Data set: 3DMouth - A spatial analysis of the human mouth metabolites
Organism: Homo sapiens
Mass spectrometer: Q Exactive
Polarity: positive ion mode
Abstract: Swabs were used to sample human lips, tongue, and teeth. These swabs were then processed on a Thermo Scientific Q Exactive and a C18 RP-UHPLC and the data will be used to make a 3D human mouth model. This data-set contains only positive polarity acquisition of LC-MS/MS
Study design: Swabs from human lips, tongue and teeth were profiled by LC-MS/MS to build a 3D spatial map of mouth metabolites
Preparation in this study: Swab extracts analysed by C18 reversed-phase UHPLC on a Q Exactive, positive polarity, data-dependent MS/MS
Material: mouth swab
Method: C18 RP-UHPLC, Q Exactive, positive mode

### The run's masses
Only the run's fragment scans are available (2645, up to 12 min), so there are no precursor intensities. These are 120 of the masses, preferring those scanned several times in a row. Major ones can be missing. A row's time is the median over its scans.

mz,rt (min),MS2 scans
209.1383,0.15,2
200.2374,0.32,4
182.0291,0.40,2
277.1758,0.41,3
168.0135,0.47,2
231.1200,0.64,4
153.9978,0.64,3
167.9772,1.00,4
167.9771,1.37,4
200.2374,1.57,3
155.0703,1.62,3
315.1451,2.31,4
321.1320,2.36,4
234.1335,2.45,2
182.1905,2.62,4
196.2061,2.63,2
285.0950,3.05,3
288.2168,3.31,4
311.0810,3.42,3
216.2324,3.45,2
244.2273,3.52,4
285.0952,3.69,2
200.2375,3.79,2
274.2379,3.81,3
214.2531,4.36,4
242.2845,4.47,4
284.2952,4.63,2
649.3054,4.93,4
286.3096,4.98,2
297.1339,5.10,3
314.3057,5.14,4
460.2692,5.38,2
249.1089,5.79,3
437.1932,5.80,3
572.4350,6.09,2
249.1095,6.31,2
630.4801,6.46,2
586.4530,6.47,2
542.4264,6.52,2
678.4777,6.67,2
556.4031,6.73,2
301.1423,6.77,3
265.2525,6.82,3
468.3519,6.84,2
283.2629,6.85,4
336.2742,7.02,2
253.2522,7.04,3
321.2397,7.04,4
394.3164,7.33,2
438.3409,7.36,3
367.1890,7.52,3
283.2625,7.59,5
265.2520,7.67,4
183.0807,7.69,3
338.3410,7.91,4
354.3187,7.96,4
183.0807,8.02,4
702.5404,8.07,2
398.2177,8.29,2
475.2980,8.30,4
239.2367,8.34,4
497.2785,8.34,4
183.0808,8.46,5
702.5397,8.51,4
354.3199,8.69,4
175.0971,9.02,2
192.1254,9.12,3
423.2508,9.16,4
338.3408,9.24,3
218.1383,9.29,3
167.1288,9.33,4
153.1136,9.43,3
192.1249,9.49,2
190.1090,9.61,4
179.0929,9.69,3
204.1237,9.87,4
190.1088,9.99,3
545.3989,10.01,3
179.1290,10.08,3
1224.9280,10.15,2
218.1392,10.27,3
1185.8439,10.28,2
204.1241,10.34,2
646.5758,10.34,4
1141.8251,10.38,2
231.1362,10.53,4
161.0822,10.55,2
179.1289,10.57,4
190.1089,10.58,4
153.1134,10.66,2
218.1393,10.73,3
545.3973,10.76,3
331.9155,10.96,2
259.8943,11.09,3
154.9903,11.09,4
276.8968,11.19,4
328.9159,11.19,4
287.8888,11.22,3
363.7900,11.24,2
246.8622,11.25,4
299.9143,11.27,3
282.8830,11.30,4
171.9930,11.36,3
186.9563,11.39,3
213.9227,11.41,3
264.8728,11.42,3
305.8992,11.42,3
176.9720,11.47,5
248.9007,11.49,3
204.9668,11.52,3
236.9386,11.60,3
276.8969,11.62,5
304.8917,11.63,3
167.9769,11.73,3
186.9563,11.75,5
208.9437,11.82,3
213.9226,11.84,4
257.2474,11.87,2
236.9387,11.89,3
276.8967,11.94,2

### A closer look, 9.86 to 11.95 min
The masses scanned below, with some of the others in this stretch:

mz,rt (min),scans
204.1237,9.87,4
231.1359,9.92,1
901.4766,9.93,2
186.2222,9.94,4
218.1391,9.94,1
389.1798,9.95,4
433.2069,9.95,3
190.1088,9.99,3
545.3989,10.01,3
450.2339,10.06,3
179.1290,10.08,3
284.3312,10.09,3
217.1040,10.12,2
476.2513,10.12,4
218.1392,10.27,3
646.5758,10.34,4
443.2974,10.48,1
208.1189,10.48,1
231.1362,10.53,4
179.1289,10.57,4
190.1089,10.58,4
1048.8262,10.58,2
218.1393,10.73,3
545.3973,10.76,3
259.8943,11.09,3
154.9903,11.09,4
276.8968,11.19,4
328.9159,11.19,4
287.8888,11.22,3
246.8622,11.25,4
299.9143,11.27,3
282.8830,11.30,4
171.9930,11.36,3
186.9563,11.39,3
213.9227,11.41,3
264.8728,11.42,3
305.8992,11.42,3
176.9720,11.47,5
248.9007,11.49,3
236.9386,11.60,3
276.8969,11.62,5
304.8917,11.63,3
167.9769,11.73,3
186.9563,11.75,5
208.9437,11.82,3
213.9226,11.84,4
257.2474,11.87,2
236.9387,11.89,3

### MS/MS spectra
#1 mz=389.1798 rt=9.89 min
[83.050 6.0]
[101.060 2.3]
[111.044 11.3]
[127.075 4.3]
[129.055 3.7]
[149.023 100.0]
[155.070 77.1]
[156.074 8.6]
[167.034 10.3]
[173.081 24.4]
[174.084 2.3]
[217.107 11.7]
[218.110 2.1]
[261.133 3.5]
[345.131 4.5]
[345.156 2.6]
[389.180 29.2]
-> Tentatively 1,4,7,14,17-pentaoxacyclotricosane-8,13,18,23-tetrone, O=C1CCCCC(=O)OCCOC(=O)CCCCC(=O)OCCOCCO1 (C18H28O9, [M+H]+).
Candidates for C18H28O9 [M+H]+, with the chance of each: 65% 1,4,7,14,17-pentaoxacyclotricosane-8,13,18,23-tetrone, O=C1CCCCC(=O)OCCOC(=O)CCCCC(=O)OCCOCCO1; 35% none of these
Annotated peaks: 83.050 = C5H7O+; 111.044 = C6H7O2+; 127.075 = C7H11O2+; 149.023 = C8H5O3+; 167.034 = C8H7O4+; 173.081 = C8H13O4+; 217.107 = C10H17O5+; 389.180 = C18H29O9+ (precursor)

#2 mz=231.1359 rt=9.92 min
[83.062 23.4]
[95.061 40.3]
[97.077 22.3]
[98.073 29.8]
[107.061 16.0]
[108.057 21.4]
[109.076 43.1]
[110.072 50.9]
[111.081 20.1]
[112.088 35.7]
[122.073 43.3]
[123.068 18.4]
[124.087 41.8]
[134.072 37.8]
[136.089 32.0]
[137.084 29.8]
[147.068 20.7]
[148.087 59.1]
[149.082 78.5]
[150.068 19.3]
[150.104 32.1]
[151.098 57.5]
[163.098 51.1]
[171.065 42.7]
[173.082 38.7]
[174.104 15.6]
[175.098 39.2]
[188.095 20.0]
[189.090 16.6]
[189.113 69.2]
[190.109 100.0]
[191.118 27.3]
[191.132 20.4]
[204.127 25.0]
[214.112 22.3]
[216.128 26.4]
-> Formula candidates: C11H15N6+ 0.61; C10H19N2O4+ 0.13. Under C11H15N6+: assigned ions: 204.127 C10H14N5+, 191.132 C10H15N4+, 190.109 C9H12N5+, 189.113 C10H13N4+, 189.090 C8H9N6+, 188.095 C9H10N5+, 175.098 C9H11N4+, 174.104 C10H12N3+, 173.082 C9H9N4+, 163.098 C8H11N4+, 151.098 C7H11N4+, 150.104 C8H12N3+, 149.082 C7H9N4+, 148.087 C8H10N3+, 147.068 C7H7N4+, 137.084 C6H9N4+, 136.089 C7H10N3+, 134.072 C7H8N3+, 124.087 C6H10N3+, 123.068 C5H7N4+, 122.073 C6H8N3+, 112.088 C5H10N3+, 110.072 C5H8N3+, 109.076 C6H9N2+, 108.057 C5H6N3+, 107.061 C6H7N2+, 98.073 C4H8N3+, 97.077 C5H9N2+, 95.061 C5H7N2+, 83.062 C4H7N2+. Neutral losses: C3H6 to 189.090.

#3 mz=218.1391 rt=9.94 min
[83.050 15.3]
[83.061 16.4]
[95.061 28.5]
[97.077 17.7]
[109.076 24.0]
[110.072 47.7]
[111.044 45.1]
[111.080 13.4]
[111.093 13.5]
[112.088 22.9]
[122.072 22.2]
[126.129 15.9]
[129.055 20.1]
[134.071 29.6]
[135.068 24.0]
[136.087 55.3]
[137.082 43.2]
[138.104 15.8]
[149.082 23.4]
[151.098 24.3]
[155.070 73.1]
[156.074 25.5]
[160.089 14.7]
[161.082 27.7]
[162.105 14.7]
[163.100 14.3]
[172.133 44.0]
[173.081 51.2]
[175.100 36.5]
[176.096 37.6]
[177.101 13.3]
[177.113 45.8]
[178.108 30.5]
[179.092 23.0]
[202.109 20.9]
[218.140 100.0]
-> Tentative composition C10H20NO4+.
Annotated peaks: 83.050 = C5H7O+; 111.044 = C6H7O2+; 111.080 = C7H11O+; 126.129 = C8H16N+ loss of C2H4O4; 129.055 = C6H9O3+ loss of C4H11NO; 137.082 = C5H13O4+ loss of C5H7N; 149.082 = C6H13O4+ loss of C4H7N; 151.098 = C6H15O4+ loss of C4H5N; 161.082 = C7H13O4+ loss of C3H7N; 172.133 = C9H18NO2+ loss of CH2O2; 173.081 = C8H13O4+ loss of C2H7N; 177.113 = C8H17O4+ loss of C2H3N; 178.108 = C7H16NO4+ loss of C3H4; 202.109 = C9H16NO4+ loss of CH4; 218.140 = C10H20NO4+ (precursor)

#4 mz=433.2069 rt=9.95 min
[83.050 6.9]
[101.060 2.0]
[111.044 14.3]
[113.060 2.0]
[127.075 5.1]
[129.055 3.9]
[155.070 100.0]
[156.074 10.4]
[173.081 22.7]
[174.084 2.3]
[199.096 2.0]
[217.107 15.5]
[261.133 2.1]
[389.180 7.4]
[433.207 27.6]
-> Tentatively 1,4,7,14,17,20-hexaoxacyclohexacosane-8,13,21,26-tetrone, O=C1CCCCC(=O)OCCOCCOC(=O)CCCCC(=O)OCCOCCO1 (C20H32O10, [M+H]+). Likely class: Carboxylic acids and derivatives.
Candidates for C20H32O10 [M+H]+, with the chance of each: 67% 1,4,7,14,17,20-hexaoxacyclohexacosane-8,13,21,26-tetrone, O=C1CCCCC(=O)OCCOCCOC(=O)CCCCC(=O)OCCOCCO1; 33% none of these
Annotated peaks: 83.050 = C5H7O+; 111.044 = C6H7O2+; 127.075 = C7H11O2+; 173.081 = C8H13O4+; 217.107 = C10H17O5+; 389.180 = C18H29O9+ loss of C2H4O; 433.207 = C20H33O10+ (precursor)

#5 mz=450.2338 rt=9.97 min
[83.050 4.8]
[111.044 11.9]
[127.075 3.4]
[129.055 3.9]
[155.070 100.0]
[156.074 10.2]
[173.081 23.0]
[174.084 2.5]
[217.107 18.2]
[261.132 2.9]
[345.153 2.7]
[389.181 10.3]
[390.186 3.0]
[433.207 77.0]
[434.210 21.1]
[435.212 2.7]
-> [M+NH4]+ of C20H32O10, probably 1,4,7,14,17,20-hexaoxacyclohexacosane-8,13,21,26-tetrone, O=C1CCCCC(=O)OCCOCCOC(=O)CCCCC(=O)OCCOCCO1. Likely class: Carboxylic acids and derivatives.
Candidates for C20H32O10 [M+NH4]+, with the chance of each: 74% 1,4,7,14,17,20-hexaoxacyclohexacosane-8,13,21,26-tetrone, O=C1CCCCC(=O)OCCOCCOC(=O)CCCCC(=O)OCCOCCO1; 26% none of these
Annotated peaks: 83.050 = C5H7O+; 111.044 = C6H7O2+; 173.081 = C8H13O4+; 217.107 = C10H17O5+; 389.181 = C18H29O9+ loss of C2H7NO; 433.207 = C20H33O10+ loss of NH3

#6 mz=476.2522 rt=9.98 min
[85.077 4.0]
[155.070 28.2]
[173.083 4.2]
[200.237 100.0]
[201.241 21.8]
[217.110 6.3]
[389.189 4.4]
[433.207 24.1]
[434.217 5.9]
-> Formula candidates: C22H38NO10+ 0.22.

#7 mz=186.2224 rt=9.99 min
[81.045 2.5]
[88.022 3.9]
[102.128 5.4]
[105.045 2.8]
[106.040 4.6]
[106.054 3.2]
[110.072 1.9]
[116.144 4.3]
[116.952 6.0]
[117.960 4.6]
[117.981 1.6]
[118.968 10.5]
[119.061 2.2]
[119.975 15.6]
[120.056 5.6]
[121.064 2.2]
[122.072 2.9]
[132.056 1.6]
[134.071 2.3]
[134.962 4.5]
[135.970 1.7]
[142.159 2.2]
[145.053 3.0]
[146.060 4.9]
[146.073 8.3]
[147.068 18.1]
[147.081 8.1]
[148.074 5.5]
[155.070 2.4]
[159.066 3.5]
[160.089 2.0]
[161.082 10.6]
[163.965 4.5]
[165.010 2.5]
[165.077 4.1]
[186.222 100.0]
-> Tentative composition C12H28N+.

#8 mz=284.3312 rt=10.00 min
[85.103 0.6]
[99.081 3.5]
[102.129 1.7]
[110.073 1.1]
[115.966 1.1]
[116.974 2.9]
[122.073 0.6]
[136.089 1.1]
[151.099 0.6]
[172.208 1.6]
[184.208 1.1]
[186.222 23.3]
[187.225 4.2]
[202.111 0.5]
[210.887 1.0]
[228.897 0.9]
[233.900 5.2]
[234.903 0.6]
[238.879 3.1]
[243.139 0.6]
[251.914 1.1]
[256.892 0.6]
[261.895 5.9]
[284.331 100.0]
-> Tentative composition C19H42N+. A better scan would help confirm this.

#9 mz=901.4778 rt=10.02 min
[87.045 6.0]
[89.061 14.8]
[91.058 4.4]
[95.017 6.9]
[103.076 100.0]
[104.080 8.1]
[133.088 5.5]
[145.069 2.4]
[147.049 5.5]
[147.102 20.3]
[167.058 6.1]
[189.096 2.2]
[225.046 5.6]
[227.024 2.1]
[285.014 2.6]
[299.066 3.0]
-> Low-mass fragments fit 89.061 C4H9O2+, 87.045 C4H7O2+.

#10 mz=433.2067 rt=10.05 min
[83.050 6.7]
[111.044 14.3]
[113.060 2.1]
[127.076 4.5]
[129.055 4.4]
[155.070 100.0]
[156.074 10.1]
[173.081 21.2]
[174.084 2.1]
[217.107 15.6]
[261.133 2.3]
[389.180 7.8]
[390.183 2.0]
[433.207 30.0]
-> Tentatively 1,4,7,14,17,20-hexaoxacyclohexacosane-8,13,21,26-tetrone, O=C1CCCCC(=O)OCCOCCOC(=O)CCCCC(=O)OCCOCCO1 (C20H32O10, [M+H]+). Likely class: Carboxylic acids and derivatives.
Candidates for C20H32O10 [M+H]+, with the chance of each: 67% 1,4,7,14,17,20-hexaoxacyclohexacosane-8,13,21,26-tetrone, O=C1CCCCC(=O)OCCOCCOC(=O)CCCCC(=O)OCCOCCO1; 33% none of these
Annotated peaks: 83.050 = C5H7O+; 111.044 = C6H7O2+; 127.076 = C7H11O2+; 129.055 = C6H9O3+; 173.081 = C8H13O4+; 217.107 = C10H17O5+; 389.180 = C18H29O9+ loss of C2H4O; 433.207 = C20H33O10+ (precursor)

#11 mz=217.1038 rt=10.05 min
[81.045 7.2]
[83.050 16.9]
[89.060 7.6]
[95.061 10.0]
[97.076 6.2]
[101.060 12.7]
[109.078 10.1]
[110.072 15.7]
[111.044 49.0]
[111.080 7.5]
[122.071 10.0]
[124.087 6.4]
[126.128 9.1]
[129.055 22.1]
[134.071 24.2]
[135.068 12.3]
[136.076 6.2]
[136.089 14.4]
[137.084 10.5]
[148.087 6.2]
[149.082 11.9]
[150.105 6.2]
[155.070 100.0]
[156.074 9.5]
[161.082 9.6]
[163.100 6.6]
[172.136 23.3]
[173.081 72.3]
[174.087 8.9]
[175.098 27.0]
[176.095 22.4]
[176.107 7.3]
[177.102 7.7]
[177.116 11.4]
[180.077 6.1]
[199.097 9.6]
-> Low-mass fragments fit 109.078 C6H9N2+, 89.060 C4H9O2+.

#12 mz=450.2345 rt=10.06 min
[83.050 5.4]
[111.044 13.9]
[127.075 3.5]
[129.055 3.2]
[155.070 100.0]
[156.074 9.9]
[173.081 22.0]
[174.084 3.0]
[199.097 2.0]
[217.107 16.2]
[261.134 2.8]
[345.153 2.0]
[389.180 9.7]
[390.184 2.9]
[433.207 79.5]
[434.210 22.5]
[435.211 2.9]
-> [M+NH4]+ of C20H32O10, probably 1,4,7,14,17,20-hexaoxacyclohexacosane-8,13,21,26-tetrone, O=C1CCCCC(=O)OCCOCCOC(=O)CCCCC(=O)OCCOCCO1.
Candidates for C20H32O10 [M+NH4]+, with the chance of each: 74% 1,4,7,14,17,20-hexaoxacyclohexacosane-8,13,21,26-tetrone, O=C1CCCCC(=O)OCCOCCOC(=O)CCCCC(=O)OCCOCCO1; 26% none of these
Annotated peaks: 83.050 = C5H7O+; 111.044 = C6H7O2+; 173.081 = C8H13O4+; 217.107 = C10H17O5+; 389.180 = C18H29O9+ loss of C2H7NO; 433.207 = C20H33O10+ loss of NH3

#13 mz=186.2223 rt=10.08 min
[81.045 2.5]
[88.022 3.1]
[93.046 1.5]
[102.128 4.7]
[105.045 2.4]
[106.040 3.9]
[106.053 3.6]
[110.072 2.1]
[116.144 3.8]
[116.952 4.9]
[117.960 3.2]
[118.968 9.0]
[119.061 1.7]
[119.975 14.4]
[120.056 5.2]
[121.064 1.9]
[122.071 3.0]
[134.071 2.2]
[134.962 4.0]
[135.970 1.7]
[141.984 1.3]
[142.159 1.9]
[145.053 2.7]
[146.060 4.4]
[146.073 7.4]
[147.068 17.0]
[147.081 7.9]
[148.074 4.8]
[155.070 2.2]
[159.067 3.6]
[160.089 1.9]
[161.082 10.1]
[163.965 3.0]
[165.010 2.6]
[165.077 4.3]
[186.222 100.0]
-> Tentative composition C12H28N+. Possibly formed in the source.

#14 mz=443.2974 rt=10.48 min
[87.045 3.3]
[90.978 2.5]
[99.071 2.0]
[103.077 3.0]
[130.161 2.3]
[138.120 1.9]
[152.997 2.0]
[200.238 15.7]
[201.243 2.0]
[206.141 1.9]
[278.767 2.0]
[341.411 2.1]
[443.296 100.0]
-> Low-mass fragments fit 130.161 C8H20N+, 87.045 C4H7O2+.

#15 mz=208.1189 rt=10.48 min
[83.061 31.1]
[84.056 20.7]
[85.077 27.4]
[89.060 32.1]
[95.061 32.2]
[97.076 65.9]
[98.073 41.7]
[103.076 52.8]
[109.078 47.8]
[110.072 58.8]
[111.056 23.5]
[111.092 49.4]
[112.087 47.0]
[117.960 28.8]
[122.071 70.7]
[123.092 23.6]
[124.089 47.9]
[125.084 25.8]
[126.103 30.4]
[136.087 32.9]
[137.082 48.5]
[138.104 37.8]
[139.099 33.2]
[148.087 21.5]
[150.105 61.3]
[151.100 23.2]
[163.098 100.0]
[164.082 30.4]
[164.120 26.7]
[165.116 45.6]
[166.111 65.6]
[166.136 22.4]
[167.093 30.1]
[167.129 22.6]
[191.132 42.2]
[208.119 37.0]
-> Formula candidates: C9H14N5O+ 0.17. Neutral losses: CH3NO to 163.098. Low-mass fragments fit 109.078 C6H9N2+, 89.060 C4H9O2+, 85.077 C4H9N2+, 83.061 C4H7N2+.

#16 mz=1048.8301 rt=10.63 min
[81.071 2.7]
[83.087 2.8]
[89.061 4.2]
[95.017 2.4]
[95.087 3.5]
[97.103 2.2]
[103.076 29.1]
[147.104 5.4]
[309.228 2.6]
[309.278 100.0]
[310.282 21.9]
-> C58H114NO14+; most likely C58H110O14 as [M+NH4]+. No structure assigned.
Candidates for C58H110O14 [M+NH4]+, with the chance of each: 20% CCCCCCCCC=CCCCCCCCC(=O)OCCOCCOCCOCCOCCOCCOCCOCCOCCOCCOCCOC(=O)CCCCCCCC=CCCCCCCCC (in silico); 80% none of these
Annotated peaks: 103.076 = C5H11O2+; 147.104 = C7H15O3+; 309.278 = C20H37O2+

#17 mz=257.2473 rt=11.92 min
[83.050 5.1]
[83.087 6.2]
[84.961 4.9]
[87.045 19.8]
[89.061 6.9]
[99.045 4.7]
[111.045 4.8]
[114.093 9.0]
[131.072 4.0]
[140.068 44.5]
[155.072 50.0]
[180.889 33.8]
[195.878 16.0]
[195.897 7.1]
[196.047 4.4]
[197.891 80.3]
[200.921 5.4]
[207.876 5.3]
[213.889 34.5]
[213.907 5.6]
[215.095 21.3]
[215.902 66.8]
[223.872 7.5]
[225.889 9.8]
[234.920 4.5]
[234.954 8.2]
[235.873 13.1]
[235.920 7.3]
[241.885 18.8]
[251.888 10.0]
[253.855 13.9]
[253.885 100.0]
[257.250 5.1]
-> Low-mass fragments fit 89.061 C4H9O2+, 87.045 C4H7O2+, 83.087 C6H11+.

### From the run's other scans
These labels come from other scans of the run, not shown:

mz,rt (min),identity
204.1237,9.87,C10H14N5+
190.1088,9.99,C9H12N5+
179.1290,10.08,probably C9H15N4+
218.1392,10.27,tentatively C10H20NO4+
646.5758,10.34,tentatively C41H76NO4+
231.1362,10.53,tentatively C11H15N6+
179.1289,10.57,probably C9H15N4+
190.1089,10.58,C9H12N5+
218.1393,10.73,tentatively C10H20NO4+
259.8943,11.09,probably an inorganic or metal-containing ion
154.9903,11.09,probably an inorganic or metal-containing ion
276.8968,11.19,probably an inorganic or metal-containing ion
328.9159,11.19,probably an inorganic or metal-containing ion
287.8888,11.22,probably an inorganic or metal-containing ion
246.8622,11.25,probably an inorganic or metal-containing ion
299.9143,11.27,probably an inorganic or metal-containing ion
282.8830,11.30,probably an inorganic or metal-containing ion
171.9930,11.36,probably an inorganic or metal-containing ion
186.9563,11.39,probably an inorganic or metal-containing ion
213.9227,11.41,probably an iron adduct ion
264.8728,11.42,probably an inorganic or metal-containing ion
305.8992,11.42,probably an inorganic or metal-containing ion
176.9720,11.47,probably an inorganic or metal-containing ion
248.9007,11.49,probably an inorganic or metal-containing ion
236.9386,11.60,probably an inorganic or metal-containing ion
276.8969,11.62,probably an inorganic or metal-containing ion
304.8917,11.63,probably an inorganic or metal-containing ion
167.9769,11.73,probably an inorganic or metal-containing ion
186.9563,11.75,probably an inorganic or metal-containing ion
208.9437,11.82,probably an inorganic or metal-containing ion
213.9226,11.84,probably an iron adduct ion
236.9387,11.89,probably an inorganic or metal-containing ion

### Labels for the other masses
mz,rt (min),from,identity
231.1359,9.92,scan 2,unknown
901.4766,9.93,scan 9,unknown
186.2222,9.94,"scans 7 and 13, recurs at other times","tentatively C12H28N+ (perhaps background, or a peak's tail)"
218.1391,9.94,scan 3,tentatively C10H20NO4+
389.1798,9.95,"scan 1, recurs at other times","tentatively 1,4,7,14,17-pentaoxacyclotricosane-8,13,18,23-tetrone, C18H28O9 [M+H]+, usually a lab contaminant (perhaps background, or a peak's tail)"
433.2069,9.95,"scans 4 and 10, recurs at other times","tentatively 1,4,7,14,17,20-hexaoxacyclohexacosane-8,13,21,26-tetrone, C20H32O10 [M+H]+, usually a lab contaminant (perhaps background, or a peak's tail)"
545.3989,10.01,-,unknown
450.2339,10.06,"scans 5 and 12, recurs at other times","likely 1,4,7,14,17,20-hexaoxacyclohexacosane-8,13,21,26-tetrone, C20H32O10 [M+NH4]+, usually a lab contaminant (perhaps background, or a peak's tail)"
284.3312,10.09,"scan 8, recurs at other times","tentatively C19H42N+ (perhaps background, or a peak's tail)"
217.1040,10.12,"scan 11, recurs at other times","unknown (perhaps background, or a peak's tail)"
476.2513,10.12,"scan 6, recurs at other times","unknown (perhaps background, or a peak's tail)"
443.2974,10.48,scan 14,unknown
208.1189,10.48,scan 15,unknown
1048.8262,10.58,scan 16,probably C58H110O14 [M+NH4]+
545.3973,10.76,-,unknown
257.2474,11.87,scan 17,unknown